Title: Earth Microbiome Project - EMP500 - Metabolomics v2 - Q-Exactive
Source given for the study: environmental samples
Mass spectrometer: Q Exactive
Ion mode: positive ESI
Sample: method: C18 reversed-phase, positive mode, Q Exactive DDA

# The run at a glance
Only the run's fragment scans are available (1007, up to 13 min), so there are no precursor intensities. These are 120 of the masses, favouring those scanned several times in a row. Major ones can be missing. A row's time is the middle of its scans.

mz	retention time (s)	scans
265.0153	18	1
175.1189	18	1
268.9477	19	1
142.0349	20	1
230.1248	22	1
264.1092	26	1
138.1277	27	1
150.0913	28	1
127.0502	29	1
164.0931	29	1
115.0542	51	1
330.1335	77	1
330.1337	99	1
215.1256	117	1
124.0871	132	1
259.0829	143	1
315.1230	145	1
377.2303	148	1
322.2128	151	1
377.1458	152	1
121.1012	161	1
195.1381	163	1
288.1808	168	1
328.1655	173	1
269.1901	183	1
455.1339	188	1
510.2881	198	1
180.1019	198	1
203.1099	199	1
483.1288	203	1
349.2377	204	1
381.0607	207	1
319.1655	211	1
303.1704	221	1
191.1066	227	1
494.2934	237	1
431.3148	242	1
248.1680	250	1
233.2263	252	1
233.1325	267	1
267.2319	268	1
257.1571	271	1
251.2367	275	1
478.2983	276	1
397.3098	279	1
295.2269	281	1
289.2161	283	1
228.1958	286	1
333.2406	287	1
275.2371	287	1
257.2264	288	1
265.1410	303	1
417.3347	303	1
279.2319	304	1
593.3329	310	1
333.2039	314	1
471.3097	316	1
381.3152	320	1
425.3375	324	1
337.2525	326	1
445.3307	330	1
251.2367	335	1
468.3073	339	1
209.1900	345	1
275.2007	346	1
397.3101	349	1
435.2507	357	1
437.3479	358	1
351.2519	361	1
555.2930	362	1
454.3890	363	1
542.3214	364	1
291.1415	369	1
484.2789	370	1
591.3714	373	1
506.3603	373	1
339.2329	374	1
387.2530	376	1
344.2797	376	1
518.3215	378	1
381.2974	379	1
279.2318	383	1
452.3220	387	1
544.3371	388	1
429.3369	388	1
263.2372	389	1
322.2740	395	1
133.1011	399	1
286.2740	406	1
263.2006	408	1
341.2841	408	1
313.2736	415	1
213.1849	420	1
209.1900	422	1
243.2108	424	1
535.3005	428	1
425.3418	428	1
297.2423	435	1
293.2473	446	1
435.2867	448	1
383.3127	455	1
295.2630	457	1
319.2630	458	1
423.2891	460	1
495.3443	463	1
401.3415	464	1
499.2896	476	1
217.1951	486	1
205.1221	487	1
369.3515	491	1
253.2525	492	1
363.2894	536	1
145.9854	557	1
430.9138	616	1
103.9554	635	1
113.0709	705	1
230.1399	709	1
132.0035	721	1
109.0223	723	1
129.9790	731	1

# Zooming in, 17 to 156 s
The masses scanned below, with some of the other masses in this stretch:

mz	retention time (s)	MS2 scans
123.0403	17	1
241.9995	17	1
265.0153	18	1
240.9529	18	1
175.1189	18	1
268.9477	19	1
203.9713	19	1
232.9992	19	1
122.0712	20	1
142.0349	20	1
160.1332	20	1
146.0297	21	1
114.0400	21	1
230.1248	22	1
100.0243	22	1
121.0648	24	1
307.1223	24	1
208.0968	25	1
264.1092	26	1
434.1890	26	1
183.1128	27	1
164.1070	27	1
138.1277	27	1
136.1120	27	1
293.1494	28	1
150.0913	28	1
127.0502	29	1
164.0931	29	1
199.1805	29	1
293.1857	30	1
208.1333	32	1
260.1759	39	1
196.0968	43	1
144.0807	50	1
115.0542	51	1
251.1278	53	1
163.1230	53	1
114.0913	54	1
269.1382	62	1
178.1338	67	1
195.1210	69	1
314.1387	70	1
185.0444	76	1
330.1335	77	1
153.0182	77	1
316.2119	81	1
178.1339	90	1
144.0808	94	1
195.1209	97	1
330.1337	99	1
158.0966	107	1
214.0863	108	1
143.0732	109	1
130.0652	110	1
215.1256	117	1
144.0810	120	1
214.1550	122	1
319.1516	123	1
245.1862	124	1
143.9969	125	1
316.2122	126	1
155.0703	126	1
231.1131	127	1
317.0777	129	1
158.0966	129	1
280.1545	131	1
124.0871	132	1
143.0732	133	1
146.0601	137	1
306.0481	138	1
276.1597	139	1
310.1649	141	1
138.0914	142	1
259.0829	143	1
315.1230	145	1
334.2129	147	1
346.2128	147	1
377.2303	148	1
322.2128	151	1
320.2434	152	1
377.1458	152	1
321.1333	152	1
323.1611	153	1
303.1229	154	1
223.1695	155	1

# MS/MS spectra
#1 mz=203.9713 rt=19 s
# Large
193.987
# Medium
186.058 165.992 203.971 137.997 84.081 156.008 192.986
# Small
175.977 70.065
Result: No confident formula. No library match.

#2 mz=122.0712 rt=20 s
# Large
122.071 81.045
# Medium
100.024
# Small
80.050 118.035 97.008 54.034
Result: Composition C6H8N3+; not identified further. May be an in-source fragment. Estimated probability 1.00.
Peak assignments:
  54.034 = C3H4N+ loss of C3H4N2
  80.050 = C5H6N+ loss of CH2N2
  81.045 = C4H5N2+ loss of C2H3N
  122.071 = C6H8N3+ (precursor)

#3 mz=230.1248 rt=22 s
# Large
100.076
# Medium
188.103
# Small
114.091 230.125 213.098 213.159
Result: Ion formula probably C8H16N5O3+. Estimated probability 0.82.
Peak assignments:
  100.076 = C5H10NO+ loss of C3H6N4O2
  114.091 = C6H12NO+ loss of C2H4N4O2
  188.103 = C7H14N3O3+ loss of CH2N2
  213.098 = C8H13N4O3+ loss of NH3
  230.125 = C8H16N5O3+ (precursor)

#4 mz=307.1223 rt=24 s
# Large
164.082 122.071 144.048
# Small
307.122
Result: Likely formula C14H19N4O2S ([M]+, ion C14H19N4O2S+). Estimated probability 0.99. Likely class: Diazines.
Structure candidates for C14H19N4O2S [M]+, most likely first:
  20% CC(=O)Nc1nc(C)ncc1C[n+]1csc(CCO)c1C (in silico)
  9% CC(=O)OCCc1sc[n+](Cc2cnc(C)nc2N)c1C
  3% CC(=O)Nc1ccc(C[n+]2csc(CCO)c2C)c(N)n1
  68% something else
Peak assignments:
  122.071 = C6H8N3+ loss of C8H11NO2S
  144.048 = C6H10NOS+ loss of C8H9N3O
  164.082 = C8H10N3O+ loss of C6H9NOS
  307.122 = C14H19N4O2S+ (precursor)

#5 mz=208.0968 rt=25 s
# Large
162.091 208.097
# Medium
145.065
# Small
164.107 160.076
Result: Likely formula C11H13NO3 ([M+H]+, ion C11H14NO3+). Estimated probability 0.96. Likely class: Tetrahydroisoquinolines.
Peak assignments:
  145.065 = C10H9O+ loss of CH5NO2
  160.076 = C10H10NO+ loss of CH4O2
  162.091 = C10H12NO+ loss of CH2O2
  164.107 = C10H14NO+ loss of CO2
  208.097 = C11H14NO3+ (precursor)

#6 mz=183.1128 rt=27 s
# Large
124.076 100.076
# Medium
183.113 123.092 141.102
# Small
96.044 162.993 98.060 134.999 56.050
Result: Composition C9H15N2O2+; not identified further. Estimated probability 0.97.
Structure candidates for C9H14N2O2 [M+H]+, most likely first:
  9% CC(=O)NCCCN1CC=CC1=O (in silico)
  4% CC#CC(=O)NCCCNC(C)=O (in silico)
  87% something else
Peak assignments:
  56.050 = C3H6N+ loss of C6H9NO2
  96.044 = C5H6NO+ loss of C4H9NO
  98.060 = C5H8NO+ loss of C4H7NO
  100.076 = C5H10NO+ loss of C4H5NO
  123.092 = C7H11N2+ loss of C2H4O2
  124.076 = C7H10NO+ loss of C2H5NO
  141.102 = C7H13N2O+ loss of C2H2O
  183.113 = C9H15N2O2+ (precursor)

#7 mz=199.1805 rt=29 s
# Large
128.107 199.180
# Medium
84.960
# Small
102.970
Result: Composition C11H23N2O+; not identified further. Estimated probability 0.96.
Peak assignments:
  128.107 = C7H14NO+ loss of C4H9N
  199.180 = C11H23N2O+ (precursor)

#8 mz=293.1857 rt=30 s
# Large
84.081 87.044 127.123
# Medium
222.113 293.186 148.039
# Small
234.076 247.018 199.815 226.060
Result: Ion formula probably C16H25N2O3+. Estimated probability 0.70.
Peak assignments:
  84.081 = C5H10N+
  87.044 = C4H7O2+
  127.123 = C7H15N2+ loss of C9H10O3
  148.039 = C8H6NO2+ loss of C8H19NO
  222.113 = C12H16NO3+ loss of C4H9N
  293.186 = C16H25N2O3+ (precursor)

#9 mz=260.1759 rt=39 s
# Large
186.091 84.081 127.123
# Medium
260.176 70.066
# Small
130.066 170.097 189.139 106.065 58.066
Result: Ion formula probably C15H22N3O+. Another ion of the same compound would help confirm this. Estimated probability 0.57.
Peak assignments:
  58.066 = C3H8N+
  70.066 = C4H8N+ loss of C11H14N2O
  84.081 = C5H10N+ loss of C10H12N2O
  106.065 = C7H8N+ loss of C8H14N2O
  127.123 = C7H15N2+ loss of C8H7NO
  130.066 = C9H8N+ loss of C6H14N2O
  170.097 = C12H12N+ loss of C3H10N2O
  186.091 = C12H12NO+ loss of C3H10N2
  189.139 = C12H17N2+ loss of C3H5NO
  260.176 = C15H22N3O+ (precursor)

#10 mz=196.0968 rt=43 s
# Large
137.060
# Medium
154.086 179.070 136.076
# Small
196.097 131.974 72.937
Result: N-Acetyldopamine, CC(=O)NCCc1ccc(O)c(O)c1; C10H13NO3, [M+H]+. No standard was run. Estimated probability 0.95. Likely class: Phenols.
Structure candidates for C10H13NO3 [M+H]+, most likely first:
  95% N-Acetyldopamine, CC(=O)NCCc1ccc(O)c(O)c1
  5% something else
Peak assignments:
  136.076 = C8H10NO+ loss of C2H4O2
  137.060 = C8H9O2+ from *CCc1ccc(O)c(O)c1
  154.086 = C8H12NO2+ loss of C2H2O
  179.070 = C10H11O3+ loss of NH3
  196.097 = C10H14NO3+ (precursor)

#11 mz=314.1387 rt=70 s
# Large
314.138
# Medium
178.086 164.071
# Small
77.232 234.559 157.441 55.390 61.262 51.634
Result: Composition C18H20NO4+; not identified further. A better scan would help confirm this. Estimated probability 0.93.
Peak assignments:
  164.071 = C9H10NO2+ loss of C9H10O2
  178.086 = C10H12NO2+ loss of C8H8O2
  314.138 = C18H20NO4+ (precursor)

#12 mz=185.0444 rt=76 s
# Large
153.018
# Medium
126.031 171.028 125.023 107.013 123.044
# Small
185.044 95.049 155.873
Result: [M+H]+, C8H8O5, COC(=O)c1cc(O)c(O)c(O)c1, Methylgallate [level 2].
Peak assignments:
  95.049 = C6H7O+ loss of C2H2O4
  123.044 = C7H7O2+ loss of CH2O3
  125.023 = C6H5O3+ from *c1cc(O)c(O)c(O)c1
  126.031 = C6H6O3+•
  153.018 = C7H5O4+ loss of CH4O
  171.028 = C7H7O5+ loss of CH2
  185.044 = C8H9O5+ (precursor)

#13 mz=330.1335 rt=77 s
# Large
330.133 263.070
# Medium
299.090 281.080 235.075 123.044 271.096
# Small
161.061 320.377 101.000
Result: Composition C18H20NO5+; not identified further. Estimated probability 1.00.
Peak assignments:
  123.044 = C7H7O2+
  161.061 = C10H9O2+ loss of C8H11NO3
  235.075 = C16H11O2+
  263.070 = C17H11O3+
  271.096 = C16H15O4+ loss of C2H5NO
  281.080 = C17H13O4+
  299.090 = C17H15O5+ loss of CH5N
  330.133 = C18H20NO5+ (precursor)

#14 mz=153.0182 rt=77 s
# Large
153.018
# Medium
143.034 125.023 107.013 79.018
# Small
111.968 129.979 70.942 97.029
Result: Composition C7H5O4+; not identified further. May be an in-source fragment. Estimated probability 1.00.
Peak assignments:
  79.018 = C5H3O+ loss of C2H2O3
  97.029 = C5H5O2+ loss of C2O2
  125.023 = C6H5O3+ loss of CO
  153.018 = C7H5O4+ (precursor)

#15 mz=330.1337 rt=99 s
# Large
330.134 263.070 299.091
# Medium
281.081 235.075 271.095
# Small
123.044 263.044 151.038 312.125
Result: Composition C18H20NO5+; not identified further. Estimated probability 1.00.
Peak assignments:
  123.044 = C7H7O2+
  151.038 = C8H7O3+ loss of C10H13NO2
  235.075 = C16H11O2+
  263.070 = C17H11O3+
  281.081 = C17H13O4+
  299.091 = C17H15O5+ loss of CH5N
  330.134 = C18H20NO5+ (precursor)

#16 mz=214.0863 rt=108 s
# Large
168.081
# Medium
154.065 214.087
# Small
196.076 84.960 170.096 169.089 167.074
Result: Likely formula C13H11NO2 ([M+H]+, ion C13H12NO2+). Estimated probability 0.92.
Structure candidates for C13H11NO2 [M+H]+, most likely first:
  7% 5-(1H-indol-3-yl)penta-2,4-dienoic acid, O=C(O)C=CC=Cc1c[nH]c2ccccc12
  5% 2-(3H-pyrrolo[1,2-a]indol-3-yl)acetic acid, O=C(O)CC1C=Cn2c1cc1ccccc12
  88% something else
Peak assignments:
  154.065 = C11H8N+ loss of C2H4O2
  168.081 = C12H10N+ loss of CH2O2
  170.096 = C12H12N+ loss of CO2
  196.076 = C13H10NO+ loss of H2O
  214.087 = C13H12NO2+ (precursor)

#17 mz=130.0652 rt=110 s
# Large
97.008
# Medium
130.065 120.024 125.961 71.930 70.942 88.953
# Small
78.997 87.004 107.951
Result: Ion formula probably C9H8N+. Some main peaks are unassigned, so the spectrum may be mixed.

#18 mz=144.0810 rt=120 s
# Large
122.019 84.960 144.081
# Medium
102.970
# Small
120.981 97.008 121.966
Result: Ion formula probably C10H10N+. May be an in-source fragment. Some main peaks are unassigned, so the spectrum may be mixed.

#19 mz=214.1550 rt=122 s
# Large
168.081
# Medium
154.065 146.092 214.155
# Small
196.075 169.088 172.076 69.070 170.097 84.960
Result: Composition C10H20N3O2+; not identified further. A better scan would help confirm this. Some main peaks are unassigned, so the spectrum may be mixed.

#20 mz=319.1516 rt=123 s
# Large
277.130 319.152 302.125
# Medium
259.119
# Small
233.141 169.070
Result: Ion formula probably C14H19N6O3+. Estimated probability 0.77.
Peak assignments:
  259.119 = C13H15N4O2+ loss of CH4N2O
  277.130 = C13H17N4O3+ loss of CH2N2
  302.125 = C14H16N5O3+ loss of NH3
  319.152 = C14H19N6O3+ (precursor)

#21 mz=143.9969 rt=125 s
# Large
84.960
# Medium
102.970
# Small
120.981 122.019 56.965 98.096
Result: Likely inorganic or metal-containing ion. Estimated probability 0.80.

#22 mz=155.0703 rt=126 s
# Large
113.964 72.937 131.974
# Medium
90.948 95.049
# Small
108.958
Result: Composition C8H11O3+; not identified further. Some main peaks are unassigned, so the spectrum may be mixed.

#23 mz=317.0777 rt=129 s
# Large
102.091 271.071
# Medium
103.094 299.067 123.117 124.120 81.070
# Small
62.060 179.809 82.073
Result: Mass differences fit H2O to 299.067, CH2O2 to 271.071. Ranked ion formulas (unconfirmed): C15H13N2O6+ 0.73. Top candidate: [M+H]+ of C15H12N2O6. Under C15H13N2O6+: peaks explained: 299.067 C15H11N2O5+, 271.071 C14H11N2O4+. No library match.

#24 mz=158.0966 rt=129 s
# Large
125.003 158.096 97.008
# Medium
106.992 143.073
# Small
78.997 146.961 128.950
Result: Composition C11H12N+; not identified further. A better scan would help confirm this. Some main peaks are unassigned, so the spectrum may be mixed.

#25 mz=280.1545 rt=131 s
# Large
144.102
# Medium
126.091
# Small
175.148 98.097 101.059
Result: Composition C15H22NO4+; not identified further. Estimated probability 0.95.
Peak assignments:
  98.097 = C6H12N+ loss of C9H10O4
  101.059 = C5H9O2+ loss of C10H13NO2
  126.091 = C7H12NO+ loss of C8H10O3
  144.102 = C7H14NO2+ loss of C8H8O2
  175.148 = C13H19+ loss of C2H3NO4

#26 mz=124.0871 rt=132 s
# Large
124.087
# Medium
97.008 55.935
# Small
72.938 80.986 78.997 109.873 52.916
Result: Ion formula probably C6H10N3+. A better scan would help confirm this.

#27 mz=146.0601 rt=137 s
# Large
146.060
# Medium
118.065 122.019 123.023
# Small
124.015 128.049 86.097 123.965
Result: Composition C9H8NO+; not identified further. A better scan would help confirm this.

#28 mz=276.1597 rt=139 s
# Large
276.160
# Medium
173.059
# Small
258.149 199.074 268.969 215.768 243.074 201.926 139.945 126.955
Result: Ion formula probably C16H22NO3+.

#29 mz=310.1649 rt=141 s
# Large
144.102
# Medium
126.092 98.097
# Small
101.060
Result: Composition C16H24NO5+; not identified further. Estimated probability 0.98.
Peak assignments:
  98.097 = C6H12N+
  101.060 = C5H9O2+
  126.092 = C7H12NO+ loss of C9H12O4
  144.102 = C7H14NO2+ loss of C9H10O3

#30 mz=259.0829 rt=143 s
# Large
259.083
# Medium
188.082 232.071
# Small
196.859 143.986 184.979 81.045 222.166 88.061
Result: Likely formula C12H10N4O3 ([M+H]+, ion C12H11N4O3+). A better scan would help confirm this. Estimated probability 0.91.
Structure candidates for C12H10N4O3 [M+H]+, most likely first:
  9% 8-methoxy-7-methyl-1H-benzo[g]pteridine-2,4-dione, COc1cc2nc3[nH]c(=O)[nH]c(=O)c3nc2cc1C
  6% 11-hydroxylumichrome, Cc1cc2nc3[nH]c(=O)[nH]c(=O)c3nc2cc1CO
  85% something else
Peak assignments:
  81.045 = C4H5N2+ loss of C8H6N2O3
  188.082 = C10H10N3O+ loss of C2HNO2
  232.071 = C11H10N3O3+ loss of HCN
  259.083 = C12H11N4O3+ (precursor)

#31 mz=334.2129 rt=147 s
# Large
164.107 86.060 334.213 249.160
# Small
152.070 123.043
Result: Likely formula C18H27N3O3 ([M+H]+, ion C18H28N3O3+). Estimated probability 0.82.
Peak assignments:
  86.060 = C4H8NO+
  123.043 = C7H7O2+
  152.070 = C8H10NO2+ loss of C10H18N2O
  164.107 = C10H14NO+ loss of C8H14N2O2
  249.160 = C14H21N2O2+ loss of C4H7NO
  334.213 = C18H28N3O3+ (precursor)

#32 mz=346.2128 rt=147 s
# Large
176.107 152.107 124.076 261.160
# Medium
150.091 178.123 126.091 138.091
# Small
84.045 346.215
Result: Ion formula probably C19H28N3O3+. Estimated probability 0.60.
Peak assignments:
  84.045 = C4H6NO+
  124.076 = C7H10NO+
  126.091 = C7H12NO+
  138.091 = C8H12NO+
  150.091 = C9H12NO+ loss of C10H16N2O2
  152.107 = C9H14NO+ loss of C10H14N2O2
  176.107 = C11H14NO+ loss of C8H14N2O2
  178.123 = C11H16NO+ loss of C8H12N2O2
  261.160 = C15H21N2O2+ loss of C4H7NO
  346.215 = C19H28N3O3+ (precursor)

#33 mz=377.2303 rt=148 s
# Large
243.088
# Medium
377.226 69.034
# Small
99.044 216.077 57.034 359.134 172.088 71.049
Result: Fragments with one fitting formula: 99.044 C5H7O2+, 69.034 C4H5O+. No confident formula. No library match.

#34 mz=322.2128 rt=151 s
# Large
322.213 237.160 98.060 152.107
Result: Likely formula C17H27N3O3 ([M+H]+, ion C17H28N3O3+). Estimated probability 0.73.
Peak assignments:
  98.060 = C5H8NO+
  152.107 = C9H14NO+ loss of C8H14N2O2
  237.160 = C13H21N2O2+ loss of C4H7NO
  322.213 = C17H28N3O3+ (precursor)

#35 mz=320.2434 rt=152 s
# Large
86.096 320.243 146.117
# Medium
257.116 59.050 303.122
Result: Ion formula probably C16H34NO5+. Another ion of the same compound would help confirm this. Estimated probability 0.62.
Peak assignments:
  59.050 = C3H7O+
  86.096 = C5H12N+
  146.117 = C7H16NO2+ loss of C9H18O3
  320.243 = C16H34NO5+ (precursor)

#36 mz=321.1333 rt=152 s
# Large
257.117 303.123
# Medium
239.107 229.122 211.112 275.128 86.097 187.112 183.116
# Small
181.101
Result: Best formula C17H20O6 as [M+H]+; not identified further.
Peak assignments:
  181.101 = C14H13+ loss of C3H8O6
  183.116 = C14H15+ loss of C3H6O6
  187.112 = C13H15O+ loss of C4H6O5
  211.112 = C15H15O+ loss of C2H6O5
  229.122 = C15H17O2+ loss of C2H4O4
  239.107 = C16H15O2+
  257.117 = C16H17O3+ loss of CH2O2 + H2O
  275.128 = C16H19O4+ loss of CH2O2
  303.123 = C17H19O5+ loss of H2O

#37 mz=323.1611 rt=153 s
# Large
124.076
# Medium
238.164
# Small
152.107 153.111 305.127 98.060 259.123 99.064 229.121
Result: Ion formula probably C16H23N2O5+. A better scan would help confirm this. Estimated probability 0.82.
Peak assignments:
  98.060 = C5H8NO+
  124.076 = C7H10NO+ loss of C9H13NO4
  152.107 = C9H14NO+ loss of C7H9NO4

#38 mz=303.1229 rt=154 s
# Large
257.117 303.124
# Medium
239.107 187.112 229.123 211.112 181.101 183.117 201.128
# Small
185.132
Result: Elutes with scan 36, and the two masses fit one molecule, C17H20O6, as [M+H]+ there and [M+H-H2O]+ here. That would make the ion C17H19O5+.
Peak assignments:
  181.101 = C14H13+ loss of C3H6O5
  183.117 = C14H15+ loss of C3H4O5
  185.132 = C14H17+ loss of C3H2O5
  187.112 = C13H15O+ loss of C4H4O4
  201.128 = C14H17O+ loss of C3H2O4
  211.112 = C15H15O+ loss of C2H4O4
  229.123 = C15H17O2+ loss of C2H2O3
  239.107 = C16H15O2+ loss of CH2O2 + H2O
  257.117 = C16H17O3+ loss of CH2O2
  303.124 = C17H19O5+ (precursor)

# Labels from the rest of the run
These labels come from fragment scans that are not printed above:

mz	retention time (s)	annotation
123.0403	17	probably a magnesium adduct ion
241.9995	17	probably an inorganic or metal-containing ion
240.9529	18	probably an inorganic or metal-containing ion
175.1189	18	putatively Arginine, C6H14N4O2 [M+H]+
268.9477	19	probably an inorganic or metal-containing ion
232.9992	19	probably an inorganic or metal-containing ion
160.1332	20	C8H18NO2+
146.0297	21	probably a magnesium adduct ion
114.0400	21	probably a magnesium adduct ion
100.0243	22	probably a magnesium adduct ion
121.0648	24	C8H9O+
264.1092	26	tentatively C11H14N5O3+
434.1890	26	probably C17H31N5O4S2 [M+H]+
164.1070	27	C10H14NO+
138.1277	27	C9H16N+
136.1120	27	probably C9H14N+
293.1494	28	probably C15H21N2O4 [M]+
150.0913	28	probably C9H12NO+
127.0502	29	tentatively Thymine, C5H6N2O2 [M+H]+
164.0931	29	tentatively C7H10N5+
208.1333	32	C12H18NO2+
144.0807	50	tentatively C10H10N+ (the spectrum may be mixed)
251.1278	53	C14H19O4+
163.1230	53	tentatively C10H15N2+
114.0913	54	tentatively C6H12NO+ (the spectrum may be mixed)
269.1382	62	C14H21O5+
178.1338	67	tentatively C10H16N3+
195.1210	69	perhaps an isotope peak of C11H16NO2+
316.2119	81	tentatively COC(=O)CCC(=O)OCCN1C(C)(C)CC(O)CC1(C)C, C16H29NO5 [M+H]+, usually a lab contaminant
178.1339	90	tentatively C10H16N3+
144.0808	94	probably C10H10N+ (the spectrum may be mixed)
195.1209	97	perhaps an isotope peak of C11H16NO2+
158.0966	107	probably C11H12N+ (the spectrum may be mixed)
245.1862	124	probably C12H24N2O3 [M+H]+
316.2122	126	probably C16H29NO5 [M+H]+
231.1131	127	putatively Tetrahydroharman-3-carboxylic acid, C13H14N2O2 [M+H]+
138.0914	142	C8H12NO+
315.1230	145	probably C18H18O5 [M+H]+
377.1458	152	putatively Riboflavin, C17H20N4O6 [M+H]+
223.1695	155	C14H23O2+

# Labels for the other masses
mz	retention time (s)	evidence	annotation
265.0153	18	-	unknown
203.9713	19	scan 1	unknown
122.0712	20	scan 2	C6H8N3+
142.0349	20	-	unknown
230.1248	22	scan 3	tentatively C8H16N5O3+
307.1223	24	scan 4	probably C14H19N4O2S [M]+
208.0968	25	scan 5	probably C11H13NO3 [M+H]+
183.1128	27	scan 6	C9H15N2O2+
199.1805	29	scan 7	C11H23N2O+
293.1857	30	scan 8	tentatively C16H25N2O3+
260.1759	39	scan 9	tentatively C15H22N3O+
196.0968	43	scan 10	N-Acetyldopamine, C10H13NO3 [M+H]+
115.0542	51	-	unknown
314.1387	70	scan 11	probably C18H20NO4+
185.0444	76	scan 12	putatively Methylgallate, C8H8O5 [M+H]+
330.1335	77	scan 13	C18H20NO5+
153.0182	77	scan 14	C7H5O4+
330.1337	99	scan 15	C18H20NO5+
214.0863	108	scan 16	probably C13H11NO2 [M+H]+
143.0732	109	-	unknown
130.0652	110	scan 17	tentatively C9H8N+ (the spectrum may be mixed)
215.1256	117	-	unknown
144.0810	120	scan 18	tentatively C10H10N+ (the spectrum may be mixed)
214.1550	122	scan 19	probably C10H20N3O2+ (the spectrum may be mixed)
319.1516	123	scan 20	tentatively C14H19N6O3+
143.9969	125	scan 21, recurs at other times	probably an inorganic or metal-containing ion (perhaps background, or a peak's tail)
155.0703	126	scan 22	probably C8H11O3+ (the spectrum may be mixed)
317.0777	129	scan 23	unknown
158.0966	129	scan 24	probably C11H12N+ (the spectrum may be mixed)
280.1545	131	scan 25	C15H22NO4+
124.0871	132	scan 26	tentatively C6H10N3+
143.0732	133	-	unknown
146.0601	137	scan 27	probably C9H8NO+
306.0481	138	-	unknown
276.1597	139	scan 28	tentatively C16H22NO3+
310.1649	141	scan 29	C16H24NO5+
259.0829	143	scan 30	probably C12H10N4O3 [M+H]+
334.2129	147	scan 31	probably C18H27N3O3 [M+H]+
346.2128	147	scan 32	tentatively C19H28N3O3+
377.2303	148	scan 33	unknown
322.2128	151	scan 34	probably C17H27N3O3 [M+H]+
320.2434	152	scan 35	tentatively C16H34NO5+
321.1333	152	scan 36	probably C17H20O6 [M+H]+
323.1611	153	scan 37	tentatively C16H23N2O5+
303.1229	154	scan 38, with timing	probably [M+H-H2O]+ of the molecule that gives 321.1333 (C17H20O6)

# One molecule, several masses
- At 152 s, 2 masses probably come from one molecule, C17H20O6: 321.1333 [M+H]+ and 303.1229 [M+H-H2O]+.